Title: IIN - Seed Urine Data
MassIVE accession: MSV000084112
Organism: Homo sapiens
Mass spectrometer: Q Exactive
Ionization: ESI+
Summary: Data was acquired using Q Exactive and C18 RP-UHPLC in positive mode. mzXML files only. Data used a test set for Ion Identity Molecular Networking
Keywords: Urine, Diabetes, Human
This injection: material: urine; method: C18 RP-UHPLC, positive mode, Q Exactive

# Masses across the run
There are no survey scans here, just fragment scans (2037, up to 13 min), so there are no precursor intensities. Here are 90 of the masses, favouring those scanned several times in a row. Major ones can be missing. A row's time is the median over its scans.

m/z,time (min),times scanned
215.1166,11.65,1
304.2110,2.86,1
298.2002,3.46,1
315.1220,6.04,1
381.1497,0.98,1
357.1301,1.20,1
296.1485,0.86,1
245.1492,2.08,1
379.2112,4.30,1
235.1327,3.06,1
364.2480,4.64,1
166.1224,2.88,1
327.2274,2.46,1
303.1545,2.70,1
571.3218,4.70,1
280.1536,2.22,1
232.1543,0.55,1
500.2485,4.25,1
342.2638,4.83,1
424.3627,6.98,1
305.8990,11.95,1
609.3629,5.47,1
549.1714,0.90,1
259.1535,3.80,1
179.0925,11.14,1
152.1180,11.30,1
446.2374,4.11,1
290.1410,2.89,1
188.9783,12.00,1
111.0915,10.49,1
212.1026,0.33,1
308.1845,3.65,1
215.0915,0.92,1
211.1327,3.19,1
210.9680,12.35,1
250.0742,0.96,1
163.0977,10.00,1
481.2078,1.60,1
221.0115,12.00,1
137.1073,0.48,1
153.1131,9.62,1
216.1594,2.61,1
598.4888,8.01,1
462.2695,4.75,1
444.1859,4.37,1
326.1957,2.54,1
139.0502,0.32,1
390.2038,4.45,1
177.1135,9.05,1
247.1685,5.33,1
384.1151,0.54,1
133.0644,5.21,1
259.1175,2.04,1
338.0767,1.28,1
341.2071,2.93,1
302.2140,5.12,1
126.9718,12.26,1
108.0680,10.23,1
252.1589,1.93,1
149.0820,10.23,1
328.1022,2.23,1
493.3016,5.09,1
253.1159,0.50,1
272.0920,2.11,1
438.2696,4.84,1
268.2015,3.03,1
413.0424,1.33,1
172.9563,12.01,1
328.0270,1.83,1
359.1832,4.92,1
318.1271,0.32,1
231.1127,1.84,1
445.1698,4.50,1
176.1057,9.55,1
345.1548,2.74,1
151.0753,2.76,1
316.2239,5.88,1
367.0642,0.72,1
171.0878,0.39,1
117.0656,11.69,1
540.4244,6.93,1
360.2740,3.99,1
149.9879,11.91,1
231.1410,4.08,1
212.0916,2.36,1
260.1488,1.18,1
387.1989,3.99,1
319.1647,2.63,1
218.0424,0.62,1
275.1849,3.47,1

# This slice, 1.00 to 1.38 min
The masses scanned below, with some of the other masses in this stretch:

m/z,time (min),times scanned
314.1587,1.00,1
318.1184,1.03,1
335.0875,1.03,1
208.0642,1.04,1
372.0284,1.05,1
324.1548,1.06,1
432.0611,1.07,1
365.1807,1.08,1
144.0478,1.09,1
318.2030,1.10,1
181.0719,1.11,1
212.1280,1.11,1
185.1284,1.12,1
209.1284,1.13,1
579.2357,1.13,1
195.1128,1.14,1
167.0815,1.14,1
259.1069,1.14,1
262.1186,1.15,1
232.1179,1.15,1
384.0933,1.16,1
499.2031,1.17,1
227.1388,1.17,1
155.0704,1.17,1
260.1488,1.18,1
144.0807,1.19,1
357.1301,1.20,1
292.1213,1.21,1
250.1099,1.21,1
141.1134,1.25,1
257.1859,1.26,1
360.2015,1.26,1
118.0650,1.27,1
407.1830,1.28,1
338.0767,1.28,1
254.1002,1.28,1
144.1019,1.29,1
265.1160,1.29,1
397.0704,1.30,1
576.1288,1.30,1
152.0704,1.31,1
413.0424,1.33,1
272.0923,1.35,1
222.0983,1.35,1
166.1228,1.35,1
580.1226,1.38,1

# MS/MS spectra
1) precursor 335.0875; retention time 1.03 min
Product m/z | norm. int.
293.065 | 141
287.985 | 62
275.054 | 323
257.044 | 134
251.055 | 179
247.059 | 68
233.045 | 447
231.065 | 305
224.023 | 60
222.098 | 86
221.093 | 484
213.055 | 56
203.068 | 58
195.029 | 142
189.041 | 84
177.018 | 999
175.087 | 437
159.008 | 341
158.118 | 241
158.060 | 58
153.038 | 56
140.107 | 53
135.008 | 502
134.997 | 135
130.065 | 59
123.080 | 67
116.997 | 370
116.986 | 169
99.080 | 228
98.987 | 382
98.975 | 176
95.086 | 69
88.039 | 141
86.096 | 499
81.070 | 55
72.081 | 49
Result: Likely calcium adduct ion: CaC9H19N4O7+.

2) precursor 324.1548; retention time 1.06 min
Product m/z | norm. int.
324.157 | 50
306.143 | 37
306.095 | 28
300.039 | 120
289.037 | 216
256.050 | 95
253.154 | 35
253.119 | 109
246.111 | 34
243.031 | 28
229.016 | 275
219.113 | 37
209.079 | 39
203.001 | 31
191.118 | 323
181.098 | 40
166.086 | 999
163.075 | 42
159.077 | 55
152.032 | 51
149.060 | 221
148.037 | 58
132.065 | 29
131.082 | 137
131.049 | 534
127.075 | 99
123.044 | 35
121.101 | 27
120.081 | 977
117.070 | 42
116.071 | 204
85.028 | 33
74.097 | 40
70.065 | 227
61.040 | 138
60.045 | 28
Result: Ion C15H22N3O5+, likely [M+H]+ of C15H21N3O5; structure open.
Ranked candidates for C15H21N3O5 [M+H]+: Ala-Ser-Phe, CC(N)C(=O)NC(CO)C(=O)NC(Cc1ccccc1)C(=O)O 0.38 | Ser-Ala-Phe, CC(NC(=O)C(N)CO)C(=O)NC(Cc1ccccc1)C(=O)O 0.18 | Ala-Phe-Ser, CC(N)C(=O)NC(Cc1ccccc1)C(=O)NC(CO)C(=O)O 0.06 | Gly-Thr-Phe, CC(O)C(NC(=O)CN)C(=O)NC(Cc1ccccc1)C(=O)O 0.05 | none of these 0.33
Fragment ions: 70.065: C4H8N+ | 74.097: C4H12N+ | 116.071: C5H10NO2+ | 117.070: C9H9+ | 120.081: C8H10N+ | 127.075: C7H11O2+ | 131.049: C9H7O+ | 131.082: C5H11N2O2+ | 149.060: C9H9O2+ | 159.077: C6H11N2O3+ | 163.075: C10H11O2+ | 166.086: C9H12NO2+ | 181.098: C9H13N2O2+ | 191.118: C11H15N2O+ | 253.119: C12H17N2O4+ (C3H5NO lost) | 324.157: precursor

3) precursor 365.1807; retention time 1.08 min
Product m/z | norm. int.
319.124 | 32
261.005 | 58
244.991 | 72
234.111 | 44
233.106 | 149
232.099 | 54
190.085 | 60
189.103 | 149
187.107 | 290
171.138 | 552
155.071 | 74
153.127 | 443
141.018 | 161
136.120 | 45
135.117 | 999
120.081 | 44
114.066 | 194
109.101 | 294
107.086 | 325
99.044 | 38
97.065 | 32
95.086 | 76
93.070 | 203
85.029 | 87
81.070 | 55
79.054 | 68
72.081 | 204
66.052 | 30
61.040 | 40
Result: Ion C16H29O9+, likely [M+H]+ of C16H28O9; structure open.
Fragment ions: 79.054: C6H7+ | 81.070: C6H9+ | 85.029: C4H5O2+ | 93.070: C7H9+ | 95.086: C7H11+ | 107.086: C8H11+ | 109.101: C8H13+ | 135.117: C10H15+ | 141.018: C6H5O4+ | 153.127: C10H17O+ | 155.071: C8H11O3+ | 171.138: C10H19O2+

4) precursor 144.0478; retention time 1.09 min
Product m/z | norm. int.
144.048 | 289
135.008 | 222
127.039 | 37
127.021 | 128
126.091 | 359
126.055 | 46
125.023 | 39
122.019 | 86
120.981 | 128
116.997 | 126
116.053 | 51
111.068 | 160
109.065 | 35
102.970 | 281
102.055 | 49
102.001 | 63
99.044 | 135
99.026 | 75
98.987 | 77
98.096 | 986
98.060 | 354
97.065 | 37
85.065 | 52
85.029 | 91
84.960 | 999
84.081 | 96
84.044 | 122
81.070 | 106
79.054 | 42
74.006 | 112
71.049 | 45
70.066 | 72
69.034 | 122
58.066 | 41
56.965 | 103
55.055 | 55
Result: Tentative composition C6H10NOS+.

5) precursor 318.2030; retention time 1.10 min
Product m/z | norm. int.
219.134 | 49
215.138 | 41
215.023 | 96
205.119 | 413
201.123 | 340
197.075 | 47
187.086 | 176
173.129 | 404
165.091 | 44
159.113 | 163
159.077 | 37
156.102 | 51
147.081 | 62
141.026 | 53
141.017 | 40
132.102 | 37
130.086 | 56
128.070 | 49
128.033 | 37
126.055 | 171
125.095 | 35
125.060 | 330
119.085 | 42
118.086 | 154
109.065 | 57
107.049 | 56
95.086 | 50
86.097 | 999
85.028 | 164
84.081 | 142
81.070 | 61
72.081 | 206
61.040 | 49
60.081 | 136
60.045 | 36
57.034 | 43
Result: Tentative composition C14H28N3O5+. This scan alone may not settle the call.
Fragment ions: 57.034: C3H5O+ | 60.081: C3H10N+ | 72.081: C4H10N+ | 81.070: C6H9+ | 84.081: C5H10N+ | 85.028: C4H5O2+ | 86.097: C5H12N+ | 95.086: C7H11+ | 107.049: C7H7O+ | 109.065: C7H9O+ | 118.086: C5H12NO2+ | 119.085: C9H11+ | 125.060: C7H9O2+ | 126.055: C6H8NO2+ | 128.070: C6H10NO2+ | 130.086: C6H12NO2+ | 147.081: C10H11O+ | 156.102: C8H14NO2+ | 159.113: C7H15N2O2+ | 165.091: C10H13O2+ | 173.129: C8H17N2O2+ | 187.086: C11H11N2O+ | 201.123: C9H17N2O3+ | 205.119: C8H17N2O4+ | 215.138: C10H19N2O3+ | 219.134: C9H19N2O4+ (C5H9NO lost)

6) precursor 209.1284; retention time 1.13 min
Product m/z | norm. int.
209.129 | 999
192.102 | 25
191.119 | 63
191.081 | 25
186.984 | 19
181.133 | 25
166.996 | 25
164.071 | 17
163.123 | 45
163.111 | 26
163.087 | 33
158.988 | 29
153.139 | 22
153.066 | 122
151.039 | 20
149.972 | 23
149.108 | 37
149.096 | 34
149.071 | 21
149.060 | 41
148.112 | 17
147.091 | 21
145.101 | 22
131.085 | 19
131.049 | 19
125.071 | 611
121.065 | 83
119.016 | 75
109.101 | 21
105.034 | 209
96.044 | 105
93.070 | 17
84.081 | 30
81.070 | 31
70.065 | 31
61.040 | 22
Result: Tentative composition C11H17N2O2+.
Fragment ions: 70.065: C4H8N+ | 81.070: C6H9+ | 84.081: C5H10N+ | 96.044: C5H6NO+ | 105.034: C7H5O+ | 121.065: C8H9O+ (C3H8N2O lost) | 125.071: C6H9N2O+ (C5H8O lost) | 149.060: C9H9O2+ (C2H8N2 lost) | 149.096: C10H13O+ (CH4N2O lost) | 149.108: C9H13N2+ (C2H4O2 lost) | 153.066: C7H9N2O2+ (C4H8 lost) | 163.087: C9H11N2O+ (C2H6O lost) | 163.123: C10H15N2+ (CH2O2 lost) | 181.133: C10H17N2O+ (CO lost) | 191.119: C11H15N2O+ (H2O lost) | 192.102: C11H14NO2+ (NH3 lost) | 209.129: precursor

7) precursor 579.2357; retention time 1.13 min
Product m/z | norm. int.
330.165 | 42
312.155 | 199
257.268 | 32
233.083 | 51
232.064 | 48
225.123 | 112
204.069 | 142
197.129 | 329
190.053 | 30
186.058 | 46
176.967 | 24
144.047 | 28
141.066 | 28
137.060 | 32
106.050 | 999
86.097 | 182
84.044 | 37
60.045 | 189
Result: Low-mass fragments fit 106.050 C3H8NO3+, 86.097 C5H12N+, 60.045 C2H6NO+.

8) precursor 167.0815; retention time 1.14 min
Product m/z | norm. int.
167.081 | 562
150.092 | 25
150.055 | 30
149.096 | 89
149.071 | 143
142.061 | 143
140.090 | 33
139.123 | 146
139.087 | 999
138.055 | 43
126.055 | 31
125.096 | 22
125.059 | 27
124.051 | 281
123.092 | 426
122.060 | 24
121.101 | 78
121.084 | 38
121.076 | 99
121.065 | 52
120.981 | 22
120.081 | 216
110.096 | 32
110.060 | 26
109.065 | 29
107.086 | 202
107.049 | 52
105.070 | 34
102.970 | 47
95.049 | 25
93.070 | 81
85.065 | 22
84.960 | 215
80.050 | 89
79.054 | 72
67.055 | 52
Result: Ion C8H11N2O2+, likely [M+H]+ of C8H10N2O2; structure open.
Fragment ions: 67.055: C5H7+ | 79.054: C6H7+ (C2H4N2O2 lost) | 80.050: C5H6N+ (C3H5NO2 lost) | 93.070: C7H9+ (CH2N2O2 lost) | 107.049: C7H7O+ (CH4N2O lost) | 121.076: C7H9N2+ (CH2O2 lost) | 123.092: C7H11N2+ (CO2 lost) | 138.055: C7H8NO2+ (CH3N lost) | 139.087: C7H11N2O+ (CO lost) | 149.071: C8H9N2O+ (H2O lost) | 167.081: precursor

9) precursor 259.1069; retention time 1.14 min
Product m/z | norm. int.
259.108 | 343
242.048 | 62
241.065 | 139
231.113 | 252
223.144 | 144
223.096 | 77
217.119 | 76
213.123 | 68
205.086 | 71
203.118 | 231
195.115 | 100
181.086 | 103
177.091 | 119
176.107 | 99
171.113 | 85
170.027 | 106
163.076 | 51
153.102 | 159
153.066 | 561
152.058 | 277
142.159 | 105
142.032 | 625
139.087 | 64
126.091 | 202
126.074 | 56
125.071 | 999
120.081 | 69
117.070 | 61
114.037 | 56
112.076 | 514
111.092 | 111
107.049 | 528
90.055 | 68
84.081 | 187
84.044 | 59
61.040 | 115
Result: Losses from the precursor: CO to 231.113. Low-mass fragments fit 171.113 C8H15N2O2+, 153.102 C8H13N2O+, 153.066 C7H9N2O2+, 139.087 C7H11N2O+, 126.091 C7H12NO+, 125.071 C6H9N2O+, 120.081 C8H10N+, 117.070 C9H9+, 112.076 C6H10NO+, 111.092 C6H11N2+, 107.049 C7H7O+, 90.055 C3H8NO2+, 84.081 C5H10N+, 84.044 C4H6NO+.

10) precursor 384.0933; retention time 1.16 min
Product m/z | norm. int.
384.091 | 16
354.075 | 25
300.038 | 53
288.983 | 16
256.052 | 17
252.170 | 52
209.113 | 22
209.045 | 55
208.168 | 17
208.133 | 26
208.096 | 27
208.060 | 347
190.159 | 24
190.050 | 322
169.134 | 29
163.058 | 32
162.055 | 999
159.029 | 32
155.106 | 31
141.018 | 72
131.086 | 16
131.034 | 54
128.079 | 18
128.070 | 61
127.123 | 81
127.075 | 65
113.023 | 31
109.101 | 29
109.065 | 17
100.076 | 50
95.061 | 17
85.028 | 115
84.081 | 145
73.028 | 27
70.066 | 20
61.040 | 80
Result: Ion C16H18NO10+, likely [M+H]+ of C16H17NO10; structure open. Class: Organooxygen compounds.
Fragment ions: 84.081: C5H10N+ | 85.028: C4H5O2+ | 100.076: C5H10NO+ | 127.075: C7H11O2+ | 128.070: C6H10NO2+ | 131.034: C5H7O4+ | 141.018: C6H5O4+ | 162.055: C9H8NO2+ | 190.050: C10H8NO3+ | 208.060: C10H10NO4+ | 209.045: C10H9O5+ | 384.091: precursor

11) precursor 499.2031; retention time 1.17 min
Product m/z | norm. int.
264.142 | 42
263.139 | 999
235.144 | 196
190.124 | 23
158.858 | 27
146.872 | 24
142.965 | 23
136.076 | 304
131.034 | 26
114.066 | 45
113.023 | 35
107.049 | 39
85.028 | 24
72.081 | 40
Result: Candidate ion formulas, none certain: C21H31N4O10+ 0.16. Low-mass fragments fit 136.076 C8H10NO+.

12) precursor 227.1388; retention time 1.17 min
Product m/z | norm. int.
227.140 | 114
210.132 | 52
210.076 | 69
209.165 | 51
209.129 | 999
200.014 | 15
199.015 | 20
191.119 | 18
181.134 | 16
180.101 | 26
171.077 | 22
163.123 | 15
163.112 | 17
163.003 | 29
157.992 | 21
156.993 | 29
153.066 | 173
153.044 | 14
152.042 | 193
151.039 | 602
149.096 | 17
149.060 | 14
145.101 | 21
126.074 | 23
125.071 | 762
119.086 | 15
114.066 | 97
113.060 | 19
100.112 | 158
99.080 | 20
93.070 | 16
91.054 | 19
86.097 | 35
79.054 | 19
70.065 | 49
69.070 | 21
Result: Ion C11H19N2O3+, likely [M+H]+ of C11H18N2O3; structure open.
Ranked candidates for C11H18N2O3 [M+H]+: cyclo(2-Hydroxy-Pro-Leu), CC(C)CC1NC(=O)C2(O)CCCN2C1=O 0.07 | Cyclo-(L-Pro-4-OH-Leu), CC(C)(O)CC1NC(=O)C2CCCN2C1=O 0.06 | none of these 0.87
Fragment ions: 70.065: C4H8N+ | 100.112: C6H14N+ | 125.071: C6H9N2O+ | 153.066: C7H9N2O2+ (C4H10O lost) | 209.129: C11H17N2O2+ (H2O lost) | 227.140: precursor

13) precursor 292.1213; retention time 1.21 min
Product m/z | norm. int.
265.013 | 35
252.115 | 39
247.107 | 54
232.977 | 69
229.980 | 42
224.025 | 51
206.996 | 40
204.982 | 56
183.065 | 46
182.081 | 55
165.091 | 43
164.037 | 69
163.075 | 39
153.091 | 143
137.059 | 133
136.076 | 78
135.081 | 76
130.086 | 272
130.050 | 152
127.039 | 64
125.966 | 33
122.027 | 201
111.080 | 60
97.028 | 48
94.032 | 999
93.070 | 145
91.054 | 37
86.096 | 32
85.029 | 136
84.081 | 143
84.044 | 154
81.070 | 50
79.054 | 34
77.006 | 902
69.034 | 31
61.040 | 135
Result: Candidate ion formulas, none certain: C12H22NO5S+ 0.78. If right, neutral C12H21NO5S, [M+H]+. Assuming C12H22NO5S+: fragment formulas: 183.065 C9H11O4+, 182.081 C9H12NO3+, 165.091 C10H13O2+, 164.037 C5H10NO3S+, 153.091 C9H13O2+, 137.059 C8H9O2+, 136.076 C8H10NO+, 135.081 C9H11O+, 130.086 C6H12NO2+, 130.050 C5H8NO3+, 127.039 C6H7O3+, 122.027 C3H8NO2S+, 111.080 C7H11O+, 97.028 C5H5O2+, 94.032 C2H8NOS+, 93.070 C7H9+, 85.029 C4H5O2+, 84.081 C5H10N+, 84.044 C4H6NO+, 81.070 C6H9+, 77.006 C2H5OS+.

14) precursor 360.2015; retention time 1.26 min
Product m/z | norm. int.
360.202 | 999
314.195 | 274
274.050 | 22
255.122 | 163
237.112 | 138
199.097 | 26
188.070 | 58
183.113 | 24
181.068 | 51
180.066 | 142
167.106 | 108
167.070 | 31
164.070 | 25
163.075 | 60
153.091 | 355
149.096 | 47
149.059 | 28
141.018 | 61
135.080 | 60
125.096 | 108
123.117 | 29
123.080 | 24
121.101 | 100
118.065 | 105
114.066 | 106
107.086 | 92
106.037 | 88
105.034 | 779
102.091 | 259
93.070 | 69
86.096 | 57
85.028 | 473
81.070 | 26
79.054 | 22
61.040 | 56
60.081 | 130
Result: Ion C17H30NO7+, likely [M+H]+ of C17H29NO7; structure open. Class: Fatty Acyls.
Fragment ions: 60.081: C3H10N+ | 85.028: C4H5O2+ | 86.096: C5H12N+ | 93.070: C7H9+ | 102.091: C5H12NO+ | 105.034: C7H5O+ | 107.086: C8H11+ | 118.065: C8H8N+ | 121.101: C9H13+ | 125.096: C8H13O+ | 135.080: C9H11O+ | 141.018: C6H5O4+ | 149.096: C10H13O+ | 153.091: C9H13O2+ | 163.075: C10H11O2+ | 167.106: C10H15O2+ | 180.066: C9H10NO3+ | 188.070: C11H10NO2+ | 255.122: C13H19O5+ | 314.195: C16H28NO5+ (CH2O2 lost) | 360.202: precursor

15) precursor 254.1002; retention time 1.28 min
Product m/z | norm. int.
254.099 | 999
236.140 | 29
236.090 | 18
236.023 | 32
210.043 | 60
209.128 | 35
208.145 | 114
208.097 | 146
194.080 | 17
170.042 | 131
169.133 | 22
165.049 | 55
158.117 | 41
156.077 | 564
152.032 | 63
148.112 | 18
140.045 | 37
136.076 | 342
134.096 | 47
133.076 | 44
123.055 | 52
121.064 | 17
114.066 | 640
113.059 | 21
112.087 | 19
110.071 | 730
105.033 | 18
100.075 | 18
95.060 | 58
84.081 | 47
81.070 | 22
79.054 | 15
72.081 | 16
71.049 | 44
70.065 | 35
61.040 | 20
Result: Tentative composition C10H17NNaO5+. Another ion of the same compound would help confirm this.

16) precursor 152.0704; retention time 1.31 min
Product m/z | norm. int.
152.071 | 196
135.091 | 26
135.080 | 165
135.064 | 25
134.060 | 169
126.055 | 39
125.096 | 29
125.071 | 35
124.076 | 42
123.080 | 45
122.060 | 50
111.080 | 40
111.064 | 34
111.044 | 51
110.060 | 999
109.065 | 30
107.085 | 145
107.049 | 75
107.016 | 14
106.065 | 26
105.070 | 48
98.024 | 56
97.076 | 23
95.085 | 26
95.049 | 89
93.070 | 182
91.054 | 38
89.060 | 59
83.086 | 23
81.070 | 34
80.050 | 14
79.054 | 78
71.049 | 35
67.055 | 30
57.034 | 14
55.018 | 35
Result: The ion is C8H10NO2+.
Fragment ions: 79.054: C6H7+ (C2H3NO2 lost) | 93.070: C7H9+ (CHNO2 lost) | 95.049: C6H7O+ (C2H3NO lost) | 98.024: C4H4NO2+ (C4H6 lost) | 107.049: C7H7O+ (CH3NO lost) | 110.060: C6H8NO+ (C2H2O lost) | 111.044: C6H7O2+ (C2H3N lost) | 122.060: C7H8NO+ (CH2O lost) | 124.076: C7H10NO+ (CO lost) | 134.060: C8H8NO+ (H2O lost) | 152.071: precursor

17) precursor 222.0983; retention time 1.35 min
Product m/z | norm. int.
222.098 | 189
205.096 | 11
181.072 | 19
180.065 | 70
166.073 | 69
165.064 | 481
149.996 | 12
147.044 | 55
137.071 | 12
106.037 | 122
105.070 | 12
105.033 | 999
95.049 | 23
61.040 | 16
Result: The ion is C9H12N5O2+. Class: Pteridines and derivatives.
Fragment ions: 165.064: C6H7N5O+• | 166.073: C6H8N5O+ (C3H4O lost) | 222.098: precursor

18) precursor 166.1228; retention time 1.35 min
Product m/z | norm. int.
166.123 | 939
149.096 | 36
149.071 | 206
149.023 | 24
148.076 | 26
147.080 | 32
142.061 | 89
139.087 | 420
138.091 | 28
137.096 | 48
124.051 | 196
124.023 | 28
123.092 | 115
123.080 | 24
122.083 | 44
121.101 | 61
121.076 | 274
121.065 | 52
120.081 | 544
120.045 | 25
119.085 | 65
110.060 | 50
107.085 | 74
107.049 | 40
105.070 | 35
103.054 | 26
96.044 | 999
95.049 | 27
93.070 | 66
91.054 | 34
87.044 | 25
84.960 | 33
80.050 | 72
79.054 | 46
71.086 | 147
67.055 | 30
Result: The ion is C10H16NO+.
Fragment ions: 71.086: C5H11+ (C5H5NO lost) | 79.054: C6H7+ (C4H9NO lost) | 80.050: C5H6N+ (C5H10O lost) | 93.070: C7H9+ (C3H7NO lost) | 96.044: C5H6NO+ (C5H10 lost) | 107.085: C8H11+ (C2H5NO lost) | 110.060: C6H8NO+ (C4H8 lost) | 119.085: C9H11+ (CH5NO lost) | 120.081: C8H10N+ (C2H6O lost) | 121.065: C8H9O+ (C2H7N lost) | 121.101: C9H13+ (CH3NO lost) | 137.096: C9H13O+ (CH3N lost) | 166.123: precursor

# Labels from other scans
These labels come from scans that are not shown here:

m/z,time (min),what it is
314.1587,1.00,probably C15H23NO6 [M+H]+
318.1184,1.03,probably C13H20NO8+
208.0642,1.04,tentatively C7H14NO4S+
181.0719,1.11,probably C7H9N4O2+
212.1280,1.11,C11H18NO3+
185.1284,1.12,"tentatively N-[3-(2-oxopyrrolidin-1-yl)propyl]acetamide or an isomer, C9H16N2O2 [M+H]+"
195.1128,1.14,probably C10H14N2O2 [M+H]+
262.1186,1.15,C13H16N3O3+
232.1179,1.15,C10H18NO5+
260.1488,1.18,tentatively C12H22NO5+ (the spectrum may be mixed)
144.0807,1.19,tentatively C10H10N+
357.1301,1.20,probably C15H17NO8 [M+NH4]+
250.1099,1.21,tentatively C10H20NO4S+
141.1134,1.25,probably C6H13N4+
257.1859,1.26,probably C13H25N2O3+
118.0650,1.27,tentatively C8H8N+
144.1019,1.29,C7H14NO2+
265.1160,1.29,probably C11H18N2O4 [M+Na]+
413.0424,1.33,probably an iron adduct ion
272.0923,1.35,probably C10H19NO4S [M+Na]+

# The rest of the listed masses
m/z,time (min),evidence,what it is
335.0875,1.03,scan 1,probably a calcium adduct ion
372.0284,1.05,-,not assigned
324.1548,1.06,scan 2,probably C15H21N3O5 [M+H]+
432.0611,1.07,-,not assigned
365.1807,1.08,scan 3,probably C16H28O9 [M+H]+
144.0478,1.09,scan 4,tentatively C6H10NOS+
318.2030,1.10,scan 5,tentatively C14H28N3O5+
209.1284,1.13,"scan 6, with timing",probably [M+H-H2O]+ of the molecule that gives 227.1388 (C11H18N2O3)
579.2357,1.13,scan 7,not assigned
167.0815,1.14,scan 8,probably C8H10N2O2 [M+H]+
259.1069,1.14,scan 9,not assigned
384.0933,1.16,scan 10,probably C16H17NO10 [M+H]+
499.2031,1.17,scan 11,not assigned
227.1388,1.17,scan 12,probably C11H18N2O3 [M+H]+
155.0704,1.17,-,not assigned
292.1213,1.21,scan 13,not assigned
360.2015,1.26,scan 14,probably C17H29NO7 [M+H]+
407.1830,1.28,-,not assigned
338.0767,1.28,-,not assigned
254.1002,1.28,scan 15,tentatively C10H17NNaO5+
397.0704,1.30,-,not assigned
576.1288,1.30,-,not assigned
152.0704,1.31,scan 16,C8H10NO2+
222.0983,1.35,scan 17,C9H12N5O2+
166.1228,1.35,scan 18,C10H16NO+
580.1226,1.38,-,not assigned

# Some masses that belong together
- At 1.17 min, 2 masses probably come from one molecule, C11H18N2O3: 227.1388 [M+H]+ and 209.1284 [M+H-H2O]+.